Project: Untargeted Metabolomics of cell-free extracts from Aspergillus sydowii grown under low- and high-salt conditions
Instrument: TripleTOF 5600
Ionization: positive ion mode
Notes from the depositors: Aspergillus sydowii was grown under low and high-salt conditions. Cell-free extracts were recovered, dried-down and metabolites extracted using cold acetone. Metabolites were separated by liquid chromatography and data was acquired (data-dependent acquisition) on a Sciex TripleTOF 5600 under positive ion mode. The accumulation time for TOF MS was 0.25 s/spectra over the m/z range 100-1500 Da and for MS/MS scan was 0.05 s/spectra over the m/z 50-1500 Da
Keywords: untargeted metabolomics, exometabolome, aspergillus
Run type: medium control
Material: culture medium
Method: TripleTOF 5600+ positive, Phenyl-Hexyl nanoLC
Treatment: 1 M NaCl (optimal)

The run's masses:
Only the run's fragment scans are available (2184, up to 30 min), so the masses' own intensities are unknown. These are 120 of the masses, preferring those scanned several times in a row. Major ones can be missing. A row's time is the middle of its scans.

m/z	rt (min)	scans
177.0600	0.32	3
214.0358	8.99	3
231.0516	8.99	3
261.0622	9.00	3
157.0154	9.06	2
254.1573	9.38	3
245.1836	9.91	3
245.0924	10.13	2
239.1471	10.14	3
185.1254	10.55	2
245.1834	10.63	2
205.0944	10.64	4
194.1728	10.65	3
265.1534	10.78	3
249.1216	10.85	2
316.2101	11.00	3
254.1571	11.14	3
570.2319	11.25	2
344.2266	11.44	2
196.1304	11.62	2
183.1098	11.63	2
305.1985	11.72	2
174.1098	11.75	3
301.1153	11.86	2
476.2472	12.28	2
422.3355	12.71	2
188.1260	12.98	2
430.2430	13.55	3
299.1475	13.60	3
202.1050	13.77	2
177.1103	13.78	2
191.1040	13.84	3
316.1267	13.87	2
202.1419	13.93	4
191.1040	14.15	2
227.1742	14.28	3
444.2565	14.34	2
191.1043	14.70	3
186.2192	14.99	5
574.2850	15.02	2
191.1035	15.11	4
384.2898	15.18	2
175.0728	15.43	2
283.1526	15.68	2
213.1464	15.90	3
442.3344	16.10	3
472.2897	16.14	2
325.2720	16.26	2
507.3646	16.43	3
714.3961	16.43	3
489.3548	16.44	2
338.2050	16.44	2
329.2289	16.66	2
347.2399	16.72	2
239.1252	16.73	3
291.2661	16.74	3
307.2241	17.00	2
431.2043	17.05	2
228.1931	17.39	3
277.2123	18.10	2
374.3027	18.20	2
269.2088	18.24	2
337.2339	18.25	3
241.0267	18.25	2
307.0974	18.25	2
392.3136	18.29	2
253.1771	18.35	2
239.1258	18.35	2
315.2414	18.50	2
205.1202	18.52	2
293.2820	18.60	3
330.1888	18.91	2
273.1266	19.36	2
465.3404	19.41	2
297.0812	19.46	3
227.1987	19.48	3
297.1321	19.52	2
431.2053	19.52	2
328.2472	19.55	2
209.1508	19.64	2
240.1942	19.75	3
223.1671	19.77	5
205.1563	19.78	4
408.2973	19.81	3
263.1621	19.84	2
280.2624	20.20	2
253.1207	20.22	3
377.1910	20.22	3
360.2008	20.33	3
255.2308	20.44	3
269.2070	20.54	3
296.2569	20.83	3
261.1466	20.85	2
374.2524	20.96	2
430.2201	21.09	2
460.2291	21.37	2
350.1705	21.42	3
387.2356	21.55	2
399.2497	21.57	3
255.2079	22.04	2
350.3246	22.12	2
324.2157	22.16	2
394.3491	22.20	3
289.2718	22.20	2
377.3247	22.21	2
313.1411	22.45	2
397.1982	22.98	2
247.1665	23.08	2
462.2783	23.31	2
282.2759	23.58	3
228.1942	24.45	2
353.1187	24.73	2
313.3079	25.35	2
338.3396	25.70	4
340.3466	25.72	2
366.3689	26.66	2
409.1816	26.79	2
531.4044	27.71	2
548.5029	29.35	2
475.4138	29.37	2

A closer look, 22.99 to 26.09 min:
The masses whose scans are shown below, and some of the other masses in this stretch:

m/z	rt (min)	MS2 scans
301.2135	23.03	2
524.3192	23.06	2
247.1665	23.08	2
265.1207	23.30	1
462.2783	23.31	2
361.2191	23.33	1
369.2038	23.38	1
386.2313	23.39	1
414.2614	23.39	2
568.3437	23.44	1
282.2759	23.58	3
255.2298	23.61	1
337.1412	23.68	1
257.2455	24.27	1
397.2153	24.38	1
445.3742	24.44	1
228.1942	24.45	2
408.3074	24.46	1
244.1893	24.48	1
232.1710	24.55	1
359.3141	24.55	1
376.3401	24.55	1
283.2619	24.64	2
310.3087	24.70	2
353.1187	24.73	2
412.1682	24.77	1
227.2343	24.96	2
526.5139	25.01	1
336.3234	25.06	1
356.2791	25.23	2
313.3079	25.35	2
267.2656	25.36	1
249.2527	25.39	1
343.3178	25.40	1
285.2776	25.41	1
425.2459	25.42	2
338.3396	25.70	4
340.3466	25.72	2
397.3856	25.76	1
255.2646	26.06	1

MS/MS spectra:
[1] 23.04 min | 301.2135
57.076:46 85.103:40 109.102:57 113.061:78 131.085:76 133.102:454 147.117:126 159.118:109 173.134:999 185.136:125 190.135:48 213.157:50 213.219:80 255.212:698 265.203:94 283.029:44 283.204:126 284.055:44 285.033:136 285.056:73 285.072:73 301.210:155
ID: The ion is C20H29O2+. Likely class: Prenol lipids.
Annotated peaks:
- 283.204: C20H27O+ loss of H2O
- 255.212: C19H27+ loss of CH2O2
- 173.134: C13H17+ loss of C7H12O2
- 159.118: C12H15+ loss of C8H14O2
- 147.117: C11H15+ loss of C9H14O2
- 133.102: C10H13+ loss of C10H16O2
- 131.085: C10H11+ loss of C10H18O2
- 113.061: C6H9O2+ loss of C14H20
- 109.102: C8H13+ loss of C12H16O2

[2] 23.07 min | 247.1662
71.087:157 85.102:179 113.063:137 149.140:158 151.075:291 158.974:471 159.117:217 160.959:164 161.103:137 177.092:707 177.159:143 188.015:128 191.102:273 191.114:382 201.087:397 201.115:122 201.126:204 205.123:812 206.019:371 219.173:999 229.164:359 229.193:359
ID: The ion is C16H23O2+. This scan alone may not settle the call.

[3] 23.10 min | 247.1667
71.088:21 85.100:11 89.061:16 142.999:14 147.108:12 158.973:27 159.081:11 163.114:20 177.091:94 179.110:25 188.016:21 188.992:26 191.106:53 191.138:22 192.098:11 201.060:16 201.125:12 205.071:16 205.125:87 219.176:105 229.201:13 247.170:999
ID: Tentative composition C16H23O2+.
Annotated peaks:
- 247.170: precursor
- 219.176: C15H23O+ loss of CO
- 205.125: C13H17O2+ loss of C3H6
- 191.106: C12H15O2+ loss of C4H8
- 177.091: C11H13O2+ loss of C5H10
- 163.114: C11H15O+ loss of C5H8O
- 159.081: C11H11O+ loss of C5H12O
- 85.100: C6H13+ loss of C10H10O2

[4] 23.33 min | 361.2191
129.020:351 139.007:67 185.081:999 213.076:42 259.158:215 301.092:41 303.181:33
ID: Tributyl citrate, C18H32O7, [M+H]+, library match (level 2). SMILES CCCCOC(=O)CC(O)(CC(=O)OCCCC)C(=O)OCCCC A positional isomer or stereoisomer could give the same spectrum. Compound class: Organic acids and derivatives / Carboxylic acids and derivatives.
Annotated peaks:
- 185.081: C9H13O4+ loss of C9H20O3
- 129.020: C5H5O4+

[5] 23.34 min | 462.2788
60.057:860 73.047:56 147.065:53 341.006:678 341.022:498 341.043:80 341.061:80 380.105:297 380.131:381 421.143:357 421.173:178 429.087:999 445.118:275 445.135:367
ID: Reads as siloxane background ion.

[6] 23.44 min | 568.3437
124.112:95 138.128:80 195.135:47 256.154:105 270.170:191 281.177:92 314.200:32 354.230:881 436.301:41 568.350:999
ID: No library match. Formula candidates: C30H50NO9+ 0.34; C28H51NNaO9+ 0.13.

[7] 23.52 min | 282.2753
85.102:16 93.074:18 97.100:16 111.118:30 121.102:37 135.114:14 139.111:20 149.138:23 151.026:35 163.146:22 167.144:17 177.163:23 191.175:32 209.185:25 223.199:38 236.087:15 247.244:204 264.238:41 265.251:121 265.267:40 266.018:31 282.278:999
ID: Tentative composition C18H36NO+.
Annotated peaks:
- 282.278: precursor
- 265.251: C18H33O+ loss of NH3
- 247.244: C18H31+ loss of H2O + NH3
- 167.144: C11H19O+ loss of C7H17N
- 139.111: C9H15O+ loss of C9H21N
- 121.102: C9H13+
- 111.118: C8H15+ loss of C10H21NO
- 85.102: C6H13+ loss of C12H23NO

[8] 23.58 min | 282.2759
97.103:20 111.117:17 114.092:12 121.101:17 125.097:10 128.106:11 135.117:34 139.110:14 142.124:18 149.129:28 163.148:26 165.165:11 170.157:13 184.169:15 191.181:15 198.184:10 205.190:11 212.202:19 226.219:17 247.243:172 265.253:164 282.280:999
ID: Tentatively the lipid FA 18:1 amide (C18H35NO, [M+H]+).
Annotated peaks:
- 282.280: precursor
- 265.253: C18H33O+ loss of NH3
- 247.243: C18H31+ loss of H2O + NH3
- 226.219: C14H28NO+ loss of C4H8
- 212.202: C13H26NO+ loss of C5H10
- 198.184: C12H24NO+ loss of C6H12
- 184.169: C11H22NO+ loss of C7H14
- 165.165: C12H21+ loss of C6H15NO
- 142.124: C8H16NO+ loss of C10H20
- 135.117: C10H15+
- 128.106: C7H14NO+ loss of C11H22
- 125.097: C8H13O+ loss of C10H23N
- 121.101: C9H13+
- 114.092: C6H12NO+ loss of C12H24
- 111.117: C8H15+ loss of C10H21NO
- 97.103: C7H13+ loss of C11H23NO

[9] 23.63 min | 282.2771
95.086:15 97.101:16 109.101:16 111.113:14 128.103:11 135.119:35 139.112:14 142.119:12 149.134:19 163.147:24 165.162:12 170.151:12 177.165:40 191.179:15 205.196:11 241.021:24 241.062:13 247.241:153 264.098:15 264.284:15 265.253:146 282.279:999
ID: The ion is C18H36NO+.
Annotated peaks:
- 282.279: precursor
- 265.253: C18H33O+ loss of NH3
- 247.241: C18H31+ loss of H2O + NH3
- 205.196: C15H25+
- 149.134: C11H17+
- 139.112: C9H15O+ loss of C9H21N
- 109.101: C8H13+ loss of C10H23NO
- 97.101: C7H13+ loss of C11H23NO
- 95.086: C7H11+ loss of C11H25NO

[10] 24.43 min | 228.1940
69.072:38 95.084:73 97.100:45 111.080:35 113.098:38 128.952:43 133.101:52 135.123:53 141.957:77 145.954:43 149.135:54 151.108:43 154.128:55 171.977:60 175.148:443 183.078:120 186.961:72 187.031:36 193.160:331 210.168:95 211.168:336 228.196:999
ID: The ion is C13H26NO2+.
Annotated peaks:
- 228.196: precursor
- 211.168: C13H23O2+ loss of NH3
- 193.160: C13H21O+ loss of H2O + NH3
- 175.148: C13H19+ loss of 2 H2O + NH3
- 133.101: C10H13+
- 113.098: C7H13O+ loss of C6H13NO
- 111.080: C7H11O+ loss of C6H15NO
- 97.100: C7H13+ loss of C6H13NO2

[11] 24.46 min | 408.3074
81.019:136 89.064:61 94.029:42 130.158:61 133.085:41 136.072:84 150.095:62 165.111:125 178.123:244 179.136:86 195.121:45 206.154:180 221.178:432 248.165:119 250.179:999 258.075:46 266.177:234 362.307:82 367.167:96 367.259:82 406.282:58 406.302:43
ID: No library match. Formula candidates: C24H42NO4+ 0.72. If C24H42NO4+: peaks explained: 362.307 C23H40NO2+, 266.177 C15H24NO3+, 250.179 C15H24NO2+, 248.165 C15H22NO2+, 206.154 C13H20NO+, 178.123 C11H16NO+, 165.111 C7H17O4+, 130.158 C8H20N+, 94.029 C5H4NO+.

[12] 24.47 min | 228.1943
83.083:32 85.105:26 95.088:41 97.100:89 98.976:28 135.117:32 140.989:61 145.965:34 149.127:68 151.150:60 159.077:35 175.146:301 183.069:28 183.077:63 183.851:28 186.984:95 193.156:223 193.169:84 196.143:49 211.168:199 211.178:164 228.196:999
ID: The ion is C13H26NO2+.

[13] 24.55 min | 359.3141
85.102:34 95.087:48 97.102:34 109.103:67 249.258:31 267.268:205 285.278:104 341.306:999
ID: Tentative: MG 18:0 (C21H42O4, [M+H]+). Class: monoacylglycerol.
Annotated peaks:
- 341.306: C21H41O3+ loss of H2O
- 285.278: C18H37O2+ loss of C3H6O2
- 267.268: C18H35O+ loss of C3H8O3
- 249.258: C18H33+
- 97.102: C7H13+
- 95.087: C7H11+
- 85.102: C6H13+

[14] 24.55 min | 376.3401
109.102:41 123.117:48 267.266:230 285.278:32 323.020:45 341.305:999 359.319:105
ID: Comes out with scan 13, and the two masses fit one molecule, C21H42O4, as [M+H]+ there and [M+NH4]+ here. The ion is then C21H46NO4+.
Annotated peaks:
- 359.319: C21H43O4+ loss of NH3
- 341.305: C21H41O3+ loss of H2O + NH3
- 123.117: C9H15+
- 109.102: C8H13+

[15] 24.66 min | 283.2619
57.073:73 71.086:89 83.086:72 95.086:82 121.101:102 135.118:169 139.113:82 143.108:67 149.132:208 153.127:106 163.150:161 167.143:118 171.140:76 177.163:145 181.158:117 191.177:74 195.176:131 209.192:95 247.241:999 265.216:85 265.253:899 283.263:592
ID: The ion is C18H35O2+.
Annotated peaks:
- 283.263: precursor
- 265.253: C18H33O+ loss of H2O
- 247.241: C18H31+ loss of 2 H2O
- 209.192: C14H25O+ loss of C4H10O
- 195.176: C13H23O+ loss of C5H12O
- 181.158: C12H21O+ loss of C6H14O
- 171.140: C10H19O2+ loss of C8H16
- 167.143: C11H19O+ loss of C7H16O
- 153.127: C10H17O+ loss of C8H18O
- 149.132: C11H17+
- 143.108: C8H15O2+ loss of C10H20
- 139.113: C9H15O+ loss of C9H20O
- 135.118: C10H15+
- 121.101: C9H13+
- 95.086: C7H11+ loss of C11H24O2
- 83.086: C6H11+
- 71.086: C5H11+

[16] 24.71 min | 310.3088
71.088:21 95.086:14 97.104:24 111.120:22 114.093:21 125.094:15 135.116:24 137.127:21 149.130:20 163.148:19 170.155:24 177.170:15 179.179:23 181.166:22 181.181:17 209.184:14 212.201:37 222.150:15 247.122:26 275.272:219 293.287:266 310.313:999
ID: C20H40NO+; most likely C20H39NO as [M+H]+. No structure assigned.
Annotated peaks:
- 310.313: precursor
- 293.287: C20H37O+ loss of NH3
- 275.272: C20H35+ loss of H2O + NH3
- 212.201: C13H26NO+ loss of C7H14
- 179.179: C13H23+ loss of C7H17NO
- 170.155: C10H20NO+ loss of C10H20
- 163.148: C12H19+
- 135.116: C10H15+
- 114.093: C6H12NO+ loss of C14H28
- 95.086: C7H11+

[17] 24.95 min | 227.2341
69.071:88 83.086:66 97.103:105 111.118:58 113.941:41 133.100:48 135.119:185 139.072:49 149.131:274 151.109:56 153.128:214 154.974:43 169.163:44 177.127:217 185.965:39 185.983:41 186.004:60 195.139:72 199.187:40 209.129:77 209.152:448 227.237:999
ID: Tentative composition C15H31O+. This scan alone may not settle the call.

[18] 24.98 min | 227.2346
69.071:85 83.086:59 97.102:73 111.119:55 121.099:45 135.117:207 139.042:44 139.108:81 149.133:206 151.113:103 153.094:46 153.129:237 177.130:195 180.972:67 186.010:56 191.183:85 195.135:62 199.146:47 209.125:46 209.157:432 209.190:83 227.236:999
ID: Tentative composition C15H31O+.

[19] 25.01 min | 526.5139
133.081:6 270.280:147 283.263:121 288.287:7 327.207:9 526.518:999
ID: C33H68NO3+; most likely C33H67NO3 as [M+H]+. No structure assigned. Likely class: Fatty Acyls.
Annotated peaks:
- 526.518: precursor
- 283.263: C18H35O2+
- 270.280: C17H36NO+

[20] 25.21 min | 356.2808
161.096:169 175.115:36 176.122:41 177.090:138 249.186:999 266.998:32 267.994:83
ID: Tentative composition C20H38NO4+. This scan alone may not settle the call. Much of the strong signal is not assigned to this ion.

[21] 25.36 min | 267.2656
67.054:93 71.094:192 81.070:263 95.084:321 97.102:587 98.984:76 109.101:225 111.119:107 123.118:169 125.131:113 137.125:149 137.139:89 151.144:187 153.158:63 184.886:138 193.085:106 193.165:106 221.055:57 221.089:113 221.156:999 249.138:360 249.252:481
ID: The ion is C18H35O+. This scan alone may not settle the call.

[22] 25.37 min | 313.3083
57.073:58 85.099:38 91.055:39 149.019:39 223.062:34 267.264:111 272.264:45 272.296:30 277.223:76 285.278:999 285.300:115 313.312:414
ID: Tentative composition C20H41O2+. This scan alone may not settle the call.
Structure candidates for C20H40O2 [M+H]+, most likely first:
- ethyl stearate, CCCCCCCCCCCCCCCCCC(=O)OCC 14%
- none of these 86%
Annotated peaks:
- 313.312: precursor
- 285.278: C18H37O2+ loss of C2H4

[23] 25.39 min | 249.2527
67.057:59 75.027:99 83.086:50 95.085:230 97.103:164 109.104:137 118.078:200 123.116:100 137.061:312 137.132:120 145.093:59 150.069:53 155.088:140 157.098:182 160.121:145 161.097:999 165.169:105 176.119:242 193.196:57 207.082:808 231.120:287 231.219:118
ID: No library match. Formula: undetermined.

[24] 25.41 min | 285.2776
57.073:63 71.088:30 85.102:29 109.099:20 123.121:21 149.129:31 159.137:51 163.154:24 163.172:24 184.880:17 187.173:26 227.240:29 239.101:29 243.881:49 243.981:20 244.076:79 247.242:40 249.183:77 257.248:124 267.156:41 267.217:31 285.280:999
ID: Tentative composition C18H37O2+.

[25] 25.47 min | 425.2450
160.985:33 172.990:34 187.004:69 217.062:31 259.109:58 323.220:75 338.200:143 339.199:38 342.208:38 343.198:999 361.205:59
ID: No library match. Formula candidates: C22H37N2O4S+ 0.14.

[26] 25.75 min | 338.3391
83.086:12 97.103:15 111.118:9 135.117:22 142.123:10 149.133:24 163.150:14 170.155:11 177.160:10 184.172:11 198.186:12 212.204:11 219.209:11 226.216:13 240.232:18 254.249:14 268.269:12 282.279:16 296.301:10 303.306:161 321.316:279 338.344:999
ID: C22H43NO, [M+H]+: FA 22:1 amide or an isomer (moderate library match). The chain is known only by its carbons and double bonds. Class: fatty acid amide.
Annotated peaks:
- 338.344: precursor
- 321.316: C22H41O+ loss of NH3
- 303.306: C22H39+ loss of H2O + NH3
- 282.279: C18H36NO+ loss of C4H8
- 254.249: C16H32NO+ loss of C6H12
- 240.232: C15H30NO+ loss of C7H14
- 226.216: C14H28NO+ loss of C8H16
- 198.186: C12H24NO+ loss of C10H20
- 184.172: C11H22NO+ loss of C11H22
- 170.155: C10H20NO+ loss of C12H24
- 163.150: C12H19+
- 149.133: C11H17+
- 142.123: C8H16NO+ loss of C14H28
- 135.117: C10H15+
- 111.118: C8H15+
- 97.103: C7H13+

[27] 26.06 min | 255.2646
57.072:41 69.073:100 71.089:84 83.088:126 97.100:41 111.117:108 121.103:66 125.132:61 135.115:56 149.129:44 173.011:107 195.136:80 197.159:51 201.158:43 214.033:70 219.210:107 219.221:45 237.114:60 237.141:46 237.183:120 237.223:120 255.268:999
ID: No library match. Formula: undetermined.

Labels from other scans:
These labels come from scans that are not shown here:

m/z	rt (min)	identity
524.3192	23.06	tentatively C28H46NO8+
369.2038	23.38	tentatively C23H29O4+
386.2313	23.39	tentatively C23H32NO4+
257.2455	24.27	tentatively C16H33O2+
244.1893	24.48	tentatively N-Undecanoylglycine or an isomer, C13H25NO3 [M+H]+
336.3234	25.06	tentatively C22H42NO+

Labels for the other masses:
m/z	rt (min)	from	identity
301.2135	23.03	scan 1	C20H29O2+
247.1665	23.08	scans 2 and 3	probably C16H23O2+
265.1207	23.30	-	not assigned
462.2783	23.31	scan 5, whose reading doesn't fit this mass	not assigned
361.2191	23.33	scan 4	putatively Tributyl citrate, C18H32O7 [M+H]+, usually a lab contaminant
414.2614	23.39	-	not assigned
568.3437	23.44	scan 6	not assigned
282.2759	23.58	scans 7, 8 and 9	tentatively FA 18:1 amide, C18H35NO [M+H]+, usually a lab contaminant
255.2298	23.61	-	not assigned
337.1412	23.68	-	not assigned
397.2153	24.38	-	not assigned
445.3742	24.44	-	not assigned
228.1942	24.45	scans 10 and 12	C13H26NO2+
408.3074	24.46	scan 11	not assigned
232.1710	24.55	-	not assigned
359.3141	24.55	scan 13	tentatively MG 18:0 or an isomer, C21H42O4 [M+H]+
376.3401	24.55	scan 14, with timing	probably [M+NH4]+ of the molecule that gives 359.3141 (tentatively MG 18:0 or an isomer)
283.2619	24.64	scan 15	C18H35O2+
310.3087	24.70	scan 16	probably C20H39NO [M+H]+
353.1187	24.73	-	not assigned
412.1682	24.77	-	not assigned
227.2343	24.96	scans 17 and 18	tentatively C15H31O+
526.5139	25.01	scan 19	probably C33H67NO3 [M+H]+
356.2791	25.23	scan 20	tentatively C20H38NO4+ (the spectrum may be mixed)
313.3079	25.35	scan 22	tentatively C20H41O2+
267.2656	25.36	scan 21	probably C18H35O+
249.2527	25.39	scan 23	not assigned
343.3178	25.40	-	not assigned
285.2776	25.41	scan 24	tentatively C18H37O2+
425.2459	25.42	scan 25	not assigned
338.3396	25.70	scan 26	tentatively FA 22:1 amide or an isomer, C22H43NO [M+H]+, usually a lab contaminant
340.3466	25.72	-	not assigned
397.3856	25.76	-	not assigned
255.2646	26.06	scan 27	not assigned

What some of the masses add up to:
- At 24.55 min, 2 masses probably come from one molecule, tentatively MG 18:0 or an isomer (C21H42O4): 359.3141 [M+H]+ and 376.3401 [M+NH4]+.